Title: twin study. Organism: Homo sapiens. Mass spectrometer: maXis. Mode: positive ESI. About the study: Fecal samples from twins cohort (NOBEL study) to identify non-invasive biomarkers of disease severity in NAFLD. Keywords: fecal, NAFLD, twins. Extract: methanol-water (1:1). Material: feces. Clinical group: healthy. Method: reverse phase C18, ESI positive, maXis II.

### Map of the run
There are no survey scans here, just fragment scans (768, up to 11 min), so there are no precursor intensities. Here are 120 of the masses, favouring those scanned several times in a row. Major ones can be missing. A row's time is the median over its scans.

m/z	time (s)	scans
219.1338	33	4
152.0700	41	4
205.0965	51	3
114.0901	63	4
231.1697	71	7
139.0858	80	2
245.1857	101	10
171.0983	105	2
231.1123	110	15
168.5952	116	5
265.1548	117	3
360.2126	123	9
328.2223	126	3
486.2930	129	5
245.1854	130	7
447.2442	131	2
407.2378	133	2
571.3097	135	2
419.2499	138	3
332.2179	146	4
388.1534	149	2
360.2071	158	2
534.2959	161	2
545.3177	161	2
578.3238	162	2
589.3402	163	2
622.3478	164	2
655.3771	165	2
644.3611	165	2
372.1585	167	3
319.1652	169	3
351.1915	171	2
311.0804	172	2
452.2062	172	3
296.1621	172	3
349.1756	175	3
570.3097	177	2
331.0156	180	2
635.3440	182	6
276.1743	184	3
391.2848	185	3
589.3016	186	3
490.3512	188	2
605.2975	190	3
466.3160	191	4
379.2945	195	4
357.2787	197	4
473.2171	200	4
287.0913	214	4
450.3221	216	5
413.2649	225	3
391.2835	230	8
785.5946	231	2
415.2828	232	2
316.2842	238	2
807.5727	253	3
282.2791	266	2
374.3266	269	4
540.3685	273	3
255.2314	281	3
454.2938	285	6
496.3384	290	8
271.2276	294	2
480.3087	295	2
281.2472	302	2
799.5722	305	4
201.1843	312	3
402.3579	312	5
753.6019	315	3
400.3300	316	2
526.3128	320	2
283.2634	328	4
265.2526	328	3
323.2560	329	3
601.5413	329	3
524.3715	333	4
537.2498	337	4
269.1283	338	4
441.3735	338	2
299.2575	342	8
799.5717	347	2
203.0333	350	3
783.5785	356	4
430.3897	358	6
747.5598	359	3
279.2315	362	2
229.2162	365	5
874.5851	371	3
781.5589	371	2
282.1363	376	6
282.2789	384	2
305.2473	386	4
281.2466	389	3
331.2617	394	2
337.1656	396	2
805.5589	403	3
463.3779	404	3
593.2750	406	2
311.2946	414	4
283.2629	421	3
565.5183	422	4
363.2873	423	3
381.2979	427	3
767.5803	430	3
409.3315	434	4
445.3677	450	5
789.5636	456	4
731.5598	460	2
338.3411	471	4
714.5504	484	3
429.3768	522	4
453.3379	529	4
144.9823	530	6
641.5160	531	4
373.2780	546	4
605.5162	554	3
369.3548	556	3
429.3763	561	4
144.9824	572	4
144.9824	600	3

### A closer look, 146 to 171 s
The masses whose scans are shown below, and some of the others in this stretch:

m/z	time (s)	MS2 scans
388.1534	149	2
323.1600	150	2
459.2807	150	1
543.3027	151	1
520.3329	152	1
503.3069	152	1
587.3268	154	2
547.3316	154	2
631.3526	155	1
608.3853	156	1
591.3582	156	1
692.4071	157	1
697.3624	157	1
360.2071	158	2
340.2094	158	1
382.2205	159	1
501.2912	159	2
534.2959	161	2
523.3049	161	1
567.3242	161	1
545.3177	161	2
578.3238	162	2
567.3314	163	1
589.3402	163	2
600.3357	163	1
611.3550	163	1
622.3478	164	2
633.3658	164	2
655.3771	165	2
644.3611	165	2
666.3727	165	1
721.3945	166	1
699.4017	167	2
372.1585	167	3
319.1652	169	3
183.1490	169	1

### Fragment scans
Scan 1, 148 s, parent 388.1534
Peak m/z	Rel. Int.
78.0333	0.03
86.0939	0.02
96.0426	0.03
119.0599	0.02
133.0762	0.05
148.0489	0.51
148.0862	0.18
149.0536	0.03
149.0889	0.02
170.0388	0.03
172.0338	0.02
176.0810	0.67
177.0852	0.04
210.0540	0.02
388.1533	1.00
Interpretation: Tentatively 4'-hydroxytrazodone, O=c1n(CCCN2CCN(c3ccc(O)c(Cl)c3)CC2)nc2ccccn12 (C19H22ClN5O2, [M+H]+). Estimated probability 0.61. Likely class: Diazinanes.
Peak formulas, by exact mass: 78.0333 C5H4N+ | 148.0489 C7H6N3O+ | 148.0862 C8H10N3+ | 176.0810 C9H10N3O+ | 388.1533 precursor
Possible structures for C19H22ClN5O2 [M+H]+ (probability): 0.61 4'-hydroxytrazodone, O=c1n(CCCN2CCN(c3ccc(O)c(Cl)c3)CC2)nc2ccccn12 | 0.04 O=c1n(CCC[N+]2([O-])CCN(c3cccc(Cl)c3)CC2)nc2ccccn12 | 0.35 something else

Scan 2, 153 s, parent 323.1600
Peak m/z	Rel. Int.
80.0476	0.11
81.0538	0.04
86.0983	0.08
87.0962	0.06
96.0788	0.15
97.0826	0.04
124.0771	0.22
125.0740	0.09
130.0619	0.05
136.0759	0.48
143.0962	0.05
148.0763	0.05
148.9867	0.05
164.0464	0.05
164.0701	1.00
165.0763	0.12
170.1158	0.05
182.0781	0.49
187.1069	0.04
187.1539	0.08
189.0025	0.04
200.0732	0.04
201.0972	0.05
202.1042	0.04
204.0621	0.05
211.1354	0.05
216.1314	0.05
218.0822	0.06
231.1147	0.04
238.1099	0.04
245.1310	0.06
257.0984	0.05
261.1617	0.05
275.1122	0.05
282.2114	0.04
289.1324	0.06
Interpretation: Likely formula C16H22N2O5 ([M+H]+, ion C16H23N2O5+). Estimated probability 0.84.
Peak formulas, by exact mass: 96.0788 C6H10N+ | 136.0759 C8H10NO+ | 164.0701 C9H10NO2+ | 170.1158 C9H16NO2+ | 187.1069 C8H15N2O3+

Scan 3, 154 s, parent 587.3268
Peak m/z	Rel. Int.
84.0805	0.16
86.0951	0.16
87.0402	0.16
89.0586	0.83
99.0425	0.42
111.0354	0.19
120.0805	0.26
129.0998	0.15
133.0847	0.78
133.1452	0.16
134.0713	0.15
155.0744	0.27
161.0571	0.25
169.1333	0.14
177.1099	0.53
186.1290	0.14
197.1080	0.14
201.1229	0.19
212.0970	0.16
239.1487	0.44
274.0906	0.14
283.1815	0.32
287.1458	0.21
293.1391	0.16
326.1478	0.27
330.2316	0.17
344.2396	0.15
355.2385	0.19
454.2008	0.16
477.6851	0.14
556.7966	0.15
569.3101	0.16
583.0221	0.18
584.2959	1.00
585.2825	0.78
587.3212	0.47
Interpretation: By mass alone: 133.1452 C5H17N4+, 120.0805 C8H10N+, 89.0586 C4H9O2+, 86.0951 C5H12N+, 84.0805 C5H10N+. Often a marker: 120.0805 (phenylalanine immonium), 89.0586 (polyethylene glycol unit), 86.0951 (leucine or isoleucine immonium); isomers are possible.

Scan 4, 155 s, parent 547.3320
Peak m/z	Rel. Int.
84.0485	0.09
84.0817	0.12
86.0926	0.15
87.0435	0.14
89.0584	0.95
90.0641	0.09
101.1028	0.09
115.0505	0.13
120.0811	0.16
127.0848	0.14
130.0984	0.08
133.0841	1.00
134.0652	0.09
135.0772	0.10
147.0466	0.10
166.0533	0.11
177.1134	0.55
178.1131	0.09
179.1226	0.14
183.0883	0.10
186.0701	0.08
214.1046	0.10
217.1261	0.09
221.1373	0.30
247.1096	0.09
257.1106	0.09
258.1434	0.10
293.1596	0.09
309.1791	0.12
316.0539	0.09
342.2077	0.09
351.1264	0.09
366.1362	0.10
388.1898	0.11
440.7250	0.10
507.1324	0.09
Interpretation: By mass alone: 120.0811 C8H10N+, 89.0584 C4H9O2+, 87.0435 C4H7O2+, 84.0817 C5H10N+. Often a marker: 120.0811 (phenylalanine immonium), 89.0584 (polyethylene glycol unit); isomers are possible.

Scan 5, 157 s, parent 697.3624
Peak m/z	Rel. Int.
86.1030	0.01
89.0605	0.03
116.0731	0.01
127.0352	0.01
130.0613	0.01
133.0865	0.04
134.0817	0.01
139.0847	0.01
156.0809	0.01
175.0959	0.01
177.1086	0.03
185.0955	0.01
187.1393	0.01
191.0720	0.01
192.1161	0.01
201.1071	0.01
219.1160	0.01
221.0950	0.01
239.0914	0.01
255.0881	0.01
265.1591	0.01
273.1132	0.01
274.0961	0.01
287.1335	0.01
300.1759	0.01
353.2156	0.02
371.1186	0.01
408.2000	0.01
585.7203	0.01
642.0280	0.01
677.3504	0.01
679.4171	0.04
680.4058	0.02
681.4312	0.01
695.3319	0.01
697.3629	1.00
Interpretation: Composition C30H58NaO16+; not identified further. Another ion of the same compound would help confirm this.

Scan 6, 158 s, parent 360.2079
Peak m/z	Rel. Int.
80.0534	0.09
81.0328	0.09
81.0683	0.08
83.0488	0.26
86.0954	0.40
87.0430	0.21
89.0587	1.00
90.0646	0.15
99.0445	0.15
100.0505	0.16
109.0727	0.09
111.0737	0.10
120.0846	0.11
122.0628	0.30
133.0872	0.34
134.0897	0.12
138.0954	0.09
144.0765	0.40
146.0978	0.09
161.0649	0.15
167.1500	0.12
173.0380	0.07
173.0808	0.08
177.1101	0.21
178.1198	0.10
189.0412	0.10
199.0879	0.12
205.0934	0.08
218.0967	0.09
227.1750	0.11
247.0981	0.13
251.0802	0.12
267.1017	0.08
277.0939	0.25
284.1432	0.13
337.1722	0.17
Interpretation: By mass alone: 99.0445 C5H7O2+, 89.0587 C4H9O2+, 87.0430 C4H7O2+, 86.0954 C5H12N+. Often a marker: 89.0587 (polyethylene glycol unit), 86.0954 (leucine or isoleucine immonium); isomers are possible.

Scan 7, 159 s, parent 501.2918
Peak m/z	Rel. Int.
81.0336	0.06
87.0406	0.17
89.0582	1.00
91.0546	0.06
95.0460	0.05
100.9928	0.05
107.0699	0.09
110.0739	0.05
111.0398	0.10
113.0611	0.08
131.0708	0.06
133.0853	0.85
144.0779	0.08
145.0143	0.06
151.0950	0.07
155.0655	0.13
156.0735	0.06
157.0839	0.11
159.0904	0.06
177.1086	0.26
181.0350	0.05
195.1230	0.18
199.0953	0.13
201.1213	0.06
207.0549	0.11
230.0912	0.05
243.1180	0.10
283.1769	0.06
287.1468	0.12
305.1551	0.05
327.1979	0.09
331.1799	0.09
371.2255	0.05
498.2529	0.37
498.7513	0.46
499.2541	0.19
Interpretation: Best ion formula, uncertain: C22H45O12+. This scan alone may not settle the call. Estimated probability 0.79.
Peak formulas, by exact mass: 81.0336 C5H5O+ | 89.0582 C4H9O2+ | 91.0546 C7H7+ | 107.0699 C4H11O3+ | 131.0708 C6H11O3+ | 133.0853 C6H13O3+ | 151.0950 C6H15O4+ | 157.0839 C8H13O3+ | 195.1230 C8H19O5+ | 199.0953 C10H15O4+ | 327.1979 C14H31O8+ | 371.2255 C16H35O9+

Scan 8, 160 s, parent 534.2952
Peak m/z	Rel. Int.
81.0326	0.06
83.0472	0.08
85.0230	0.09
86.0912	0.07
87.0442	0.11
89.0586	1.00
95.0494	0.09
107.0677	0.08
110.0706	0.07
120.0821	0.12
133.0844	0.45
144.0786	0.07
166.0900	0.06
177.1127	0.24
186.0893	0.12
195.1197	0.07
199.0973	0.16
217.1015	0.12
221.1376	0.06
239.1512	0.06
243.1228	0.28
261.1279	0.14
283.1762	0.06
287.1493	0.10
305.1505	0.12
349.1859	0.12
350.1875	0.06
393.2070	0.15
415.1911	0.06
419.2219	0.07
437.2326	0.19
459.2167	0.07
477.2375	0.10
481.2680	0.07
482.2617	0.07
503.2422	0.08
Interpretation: By mass alone: 89.0586 C4H9O2+, 87.0442 C4H7O2+. Often a marker: 89.0586 (polyethylene glycol unit); isomers are possible.

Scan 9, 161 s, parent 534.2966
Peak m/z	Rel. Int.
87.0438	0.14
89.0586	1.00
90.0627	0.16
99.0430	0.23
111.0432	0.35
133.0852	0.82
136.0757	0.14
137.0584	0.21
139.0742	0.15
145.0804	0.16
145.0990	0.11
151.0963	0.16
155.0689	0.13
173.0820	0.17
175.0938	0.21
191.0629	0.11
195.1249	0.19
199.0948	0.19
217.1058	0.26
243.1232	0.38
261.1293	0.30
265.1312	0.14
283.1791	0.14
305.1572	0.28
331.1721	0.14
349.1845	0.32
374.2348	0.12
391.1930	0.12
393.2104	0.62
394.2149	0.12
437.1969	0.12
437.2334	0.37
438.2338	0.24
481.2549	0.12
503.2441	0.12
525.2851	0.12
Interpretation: By mass alone: 136.0757 C8H10NO+, 89.0586 C4H9O2+, 87.0438 C4H7O2+. Often a marker: 89.0586 (polyethylene glycol unit); isomers are possible.

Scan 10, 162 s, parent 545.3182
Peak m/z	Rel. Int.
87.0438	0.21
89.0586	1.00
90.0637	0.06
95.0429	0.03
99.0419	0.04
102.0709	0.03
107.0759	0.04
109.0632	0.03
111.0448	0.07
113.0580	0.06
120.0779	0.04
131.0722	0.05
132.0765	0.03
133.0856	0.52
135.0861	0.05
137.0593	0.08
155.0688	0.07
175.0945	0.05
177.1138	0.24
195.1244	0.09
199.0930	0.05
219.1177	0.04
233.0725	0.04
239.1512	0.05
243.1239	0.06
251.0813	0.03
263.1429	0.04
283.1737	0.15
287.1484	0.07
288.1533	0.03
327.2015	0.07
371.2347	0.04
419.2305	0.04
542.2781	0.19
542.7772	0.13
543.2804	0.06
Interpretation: Composition C24H49O13+; not identified further. This scan alone may not settle the call. Estimated probability 0.91.
Peak formulas, by exact mass: 87.0438 C4H7O2+ | 89.0586 C4H9O2+ | 113.0580 C6H9O2+ | 133.0856 C6H13O3+ | 137.0593 C8H9O2+ | 155.0688 C8H11O3+ | 175.0945 C8H15O4+ | 283.1737 C12H27O7+ | 287.1484 C14H23O6+ | 327.2015 C14H31O8+
Possible structures for C24H48O13 [M+H]+ (probability): 0.16 O=CCOCCOCCOCCOCCOCCOCCOCCOCCOCCOCCOCCO | 0.84 something else

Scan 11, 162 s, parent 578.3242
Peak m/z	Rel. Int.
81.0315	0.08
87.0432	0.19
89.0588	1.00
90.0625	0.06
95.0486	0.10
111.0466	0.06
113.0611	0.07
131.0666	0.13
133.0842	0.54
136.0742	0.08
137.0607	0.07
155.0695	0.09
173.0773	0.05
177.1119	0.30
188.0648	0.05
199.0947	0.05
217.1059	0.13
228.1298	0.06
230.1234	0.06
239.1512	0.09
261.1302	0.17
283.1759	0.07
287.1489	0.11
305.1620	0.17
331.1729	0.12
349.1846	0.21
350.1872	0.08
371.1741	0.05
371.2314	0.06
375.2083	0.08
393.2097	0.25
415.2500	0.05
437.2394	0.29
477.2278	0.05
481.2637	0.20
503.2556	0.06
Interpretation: By mass alone: 89.0588 C4H9O2+, 87.0432 C4H7O2+. Often a marker: 89.0588 (polyethylene glycol unit); isomers are possible.

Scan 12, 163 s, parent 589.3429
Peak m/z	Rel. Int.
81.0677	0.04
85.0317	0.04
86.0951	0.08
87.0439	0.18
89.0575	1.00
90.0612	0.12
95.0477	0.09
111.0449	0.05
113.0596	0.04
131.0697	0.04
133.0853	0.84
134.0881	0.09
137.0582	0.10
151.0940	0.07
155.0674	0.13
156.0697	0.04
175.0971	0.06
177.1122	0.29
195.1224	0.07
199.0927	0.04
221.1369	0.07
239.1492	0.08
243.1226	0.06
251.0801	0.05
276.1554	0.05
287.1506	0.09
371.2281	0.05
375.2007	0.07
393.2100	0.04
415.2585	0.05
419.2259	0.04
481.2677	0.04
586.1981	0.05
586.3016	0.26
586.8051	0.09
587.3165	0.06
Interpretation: By mass alone: 87.0439 C4H7O2+, 86.0951 C5H12N+.

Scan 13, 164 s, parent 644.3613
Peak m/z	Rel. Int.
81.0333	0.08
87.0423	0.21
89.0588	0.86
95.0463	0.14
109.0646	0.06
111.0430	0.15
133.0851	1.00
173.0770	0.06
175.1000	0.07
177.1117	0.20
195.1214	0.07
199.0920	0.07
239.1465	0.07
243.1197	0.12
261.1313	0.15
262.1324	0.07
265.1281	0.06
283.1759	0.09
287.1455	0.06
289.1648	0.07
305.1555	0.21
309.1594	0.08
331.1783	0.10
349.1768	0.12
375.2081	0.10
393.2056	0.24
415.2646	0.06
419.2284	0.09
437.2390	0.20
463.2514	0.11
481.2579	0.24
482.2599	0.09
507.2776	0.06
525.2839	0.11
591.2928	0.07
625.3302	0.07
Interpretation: By mass alone: 89.0588 C4H9O2+, 87.0423 C4H7O2+. Often a marker: 89.0588 (polyethylene glycol unit); isomers are possible.

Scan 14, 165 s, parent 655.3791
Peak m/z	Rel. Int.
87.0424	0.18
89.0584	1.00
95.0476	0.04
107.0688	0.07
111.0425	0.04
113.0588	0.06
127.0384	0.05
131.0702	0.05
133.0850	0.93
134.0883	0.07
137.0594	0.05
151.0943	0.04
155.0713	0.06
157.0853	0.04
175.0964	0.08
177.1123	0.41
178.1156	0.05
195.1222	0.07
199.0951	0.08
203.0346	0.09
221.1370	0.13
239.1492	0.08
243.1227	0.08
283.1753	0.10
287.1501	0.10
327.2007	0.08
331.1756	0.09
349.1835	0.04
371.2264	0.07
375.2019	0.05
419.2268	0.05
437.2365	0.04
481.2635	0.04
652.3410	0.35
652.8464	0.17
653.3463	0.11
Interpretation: By mass alone: 107.0688 C4H11O3+, 89.0584 C4H9O2+, 87.0424 C4H7O2+. Often a marker: 89.0584 (polyethylene glycol unit); isomers are possible.

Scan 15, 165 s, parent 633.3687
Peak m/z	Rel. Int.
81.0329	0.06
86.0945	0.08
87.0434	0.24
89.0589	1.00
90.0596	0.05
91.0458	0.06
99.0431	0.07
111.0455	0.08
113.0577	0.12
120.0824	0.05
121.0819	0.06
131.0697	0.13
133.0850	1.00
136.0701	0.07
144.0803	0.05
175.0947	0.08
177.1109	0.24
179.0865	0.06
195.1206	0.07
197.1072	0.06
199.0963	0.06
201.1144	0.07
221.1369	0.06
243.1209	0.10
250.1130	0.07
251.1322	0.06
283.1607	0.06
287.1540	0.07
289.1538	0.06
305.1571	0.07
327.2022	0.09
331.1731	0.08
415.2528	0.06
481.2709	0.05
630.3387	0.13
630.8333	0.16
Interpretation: By mass alone: 144.0803 C10H10N+, 89.0589 C4H9O2+, 87.0434 C4H7O2+. Often a marker: 89.0589 (polyethylene glycol unit); isomers are possible.

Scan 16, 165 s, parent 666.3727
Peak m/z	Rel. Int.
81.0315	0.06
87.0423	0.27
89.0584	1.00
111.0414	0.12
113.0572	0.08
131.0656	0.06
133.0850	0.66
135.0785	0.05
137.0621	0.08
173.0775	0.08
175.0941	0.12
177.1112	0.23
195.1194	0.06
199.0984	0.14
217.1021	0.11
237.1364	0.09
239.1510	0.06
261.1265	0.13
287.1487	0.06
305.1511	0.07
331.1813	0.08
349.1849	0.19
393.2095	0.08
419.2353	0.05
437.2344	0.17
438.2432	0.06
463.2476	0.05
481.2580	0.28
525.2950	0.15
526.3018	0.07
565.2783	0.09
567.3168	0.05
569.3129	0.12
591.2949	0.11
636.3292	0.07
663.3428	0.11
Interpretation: By mass alone: 89.0584 C4H9O2+, 87.0423 C4H7O2+. Often a marker: 89.0584 (polyethylene glycol unit); isomers are possible.

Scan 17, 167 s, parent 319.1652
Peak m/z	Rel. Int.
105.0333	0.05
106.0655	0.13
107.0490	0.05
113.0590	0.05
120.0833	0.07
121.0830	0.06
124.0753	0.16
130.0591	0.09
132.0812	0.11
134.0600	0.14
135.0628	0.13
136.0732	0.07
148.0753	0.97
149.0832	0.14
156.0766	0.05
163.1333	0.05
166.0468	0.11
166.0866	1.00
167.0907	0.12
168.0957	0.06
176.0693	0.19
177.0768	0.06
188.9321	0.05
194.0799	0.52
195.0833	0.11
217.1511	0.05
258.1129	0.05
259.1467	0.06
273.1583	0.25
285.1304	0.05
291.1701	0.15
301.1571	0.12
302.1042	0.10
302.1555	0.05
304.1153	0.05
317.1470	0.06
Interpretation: Likely formula C17H22N2O4 ([M+H]+, ion C17H23N2O4+). Estimated probability 0.84.
Peak formulas, by exact mass: 105.0333 C7H5O+ | 106.0655 C7H8N+ | 107.0490 C7H7O+ | 113.0590 C6H9O2+ | 124.0753 C7H10NO+ | 132.0812 C9H10N+ | 134.0600 C8H8NO+ | 148.0753 C9H10NO+ | 166.0866 C9H12NO2+ | 176.0693 C10H10NO2+ | 194.0799 C10H12NO3+ | 258.1129 C15H16NO3+ (C2H7NO lost) | 273.1583 C16H21N2O2+ (CH2O2 lost) | 291.1701 C16H23N2O3+ (CO lost)

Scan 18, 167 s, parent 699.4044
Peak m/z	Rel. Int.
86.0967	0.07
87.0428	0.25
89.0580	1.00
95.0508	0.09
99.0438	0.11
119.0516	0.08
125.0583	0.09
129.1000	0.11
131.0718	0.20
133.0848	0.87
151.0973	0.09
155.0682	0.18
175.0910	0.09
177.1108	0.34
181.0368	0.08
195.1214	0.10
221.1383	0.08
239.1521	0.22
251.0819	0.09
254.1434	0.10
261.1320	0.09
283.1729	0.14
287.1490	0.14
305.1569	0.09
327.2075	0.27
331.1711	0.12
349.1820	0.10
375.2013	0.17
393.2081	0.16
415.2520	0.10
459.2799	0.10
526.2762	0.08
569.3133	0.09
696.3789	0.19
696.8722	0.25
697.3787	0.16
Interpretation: Best ion formula, uncertain: C36H55N6O8+. Another ion of the same compound would help confirm this. Estimated probability 0.64.
Peak formulas, by exact mass: 86.0967 C5H12N+ | 87.0428 C4H7O2+ | 99.0438 C5H7O2+ | 125.0583 C7H9O2+ | 151.0973 C7H11N4+ | 239.1521 C16H19N2+ | 254.1434 C7H20N5O5+ | 526.2762 C30H40NO7+ | 569.3133 C34H41N4O4+

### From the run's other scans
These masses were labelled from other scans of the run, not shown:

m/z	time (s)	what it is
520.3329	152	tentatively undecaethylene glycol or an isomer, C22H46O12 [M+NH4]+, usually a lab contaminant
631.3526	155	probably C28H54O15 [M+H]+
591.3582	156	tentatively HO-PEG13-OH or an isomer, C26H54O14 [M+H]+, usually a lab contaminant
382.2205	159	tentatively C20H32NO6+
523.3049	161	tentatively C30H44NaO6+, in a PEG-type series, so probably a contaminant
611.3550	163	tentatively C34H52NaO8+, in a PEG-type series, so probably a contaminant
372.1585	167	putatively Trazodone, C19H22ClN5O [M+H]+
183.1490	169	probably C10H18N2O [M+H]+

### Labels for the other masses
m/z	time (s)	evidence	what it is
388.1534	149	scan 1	tentatively 4'-hydroxytrazodone, C19H22ClN5O2 [M+H]+
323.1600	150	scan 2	probably C16H22N2O5 [M+H]+
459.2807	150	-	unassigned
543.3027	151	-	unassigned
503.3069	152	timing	probably [M+H]+ of the molecule that gives 520.3329 (tentatively undecaethylene glycol or an isomer), usually a lab contaminant
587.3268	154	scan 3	unassigned
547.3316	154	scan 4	unassigned
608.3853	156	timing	probably [M+NH4]+ of the molecule that gives 591.3582 (tentatively HO-PEG13-OH or an isomer), usually a lab contaminant
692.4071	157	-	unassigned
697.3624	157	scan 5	probably C30H58NaO16+
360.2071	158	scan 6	unassigned
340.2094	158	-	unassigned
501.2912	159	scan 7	tentatively C22H45O12+, in a PEG-type series, so probably a contaminant
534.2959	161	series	probably a PEG-type polymer or detergent, in a series 44.026 Da apart in neutral mass
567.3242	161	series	probably a PEG-type polymer or detergent, in a series 44.026 Da apart in neutral mass
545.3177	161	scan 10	probably C24H49O13+, in a PEG-type series, so probably a contaminant
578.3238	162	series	probably a PEG-type polymer or detergent, in a series 44.026 Da apart in neutral mass
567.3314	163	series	probably a PEG-type polymer or detergent, in a series 44.026 Da apart in neutral mass
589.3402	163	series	probably a PEG-type polymer or detergent, in a series 44.026 Da apart in neutral mass
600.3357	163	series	probably a PEG-type polymer or detergent, in a series 44.026 Da apart in neutral mass
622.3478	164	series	probably a PEG-type polymer or detergent, in a series 44.026 Da apart in neutral mass
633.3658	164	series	probably a PEG-type polymer or detergent, in a series 44.026 Da apart in neutral mass
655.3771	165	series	probably a PEG-type polymer or detergent, in a series 44.026 Da apart in neutral mass
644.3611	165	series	probably a PEG-type polymer or detergent, in a series 44.026 Da apart in neutral mass
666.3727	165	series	probably a PEG-type polymer or detergent, in a series 44.026 Da apart in neutral mass
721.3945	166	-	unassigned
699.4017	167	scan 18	tentatively C36H55N6O8+
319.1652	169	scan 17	probably C17H22N2O4 [M+H]+

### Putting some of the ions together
- At 152 s, 2 masses probably come from one molecule, tentatively undecaethylene glycol or an isomer (C22H46O12), usually a lab contaminant: 520.3329 [M+NH4]+ and 503.3069 [M+H]+.
- At 156 s, 2 masses probably come from one molecule, tentatively HO-PEG13-OH or an isomer (C26H54O14), usually a lab contaminant: 591.3582 [M+H]+ and 608.3853 [M+NH4]+.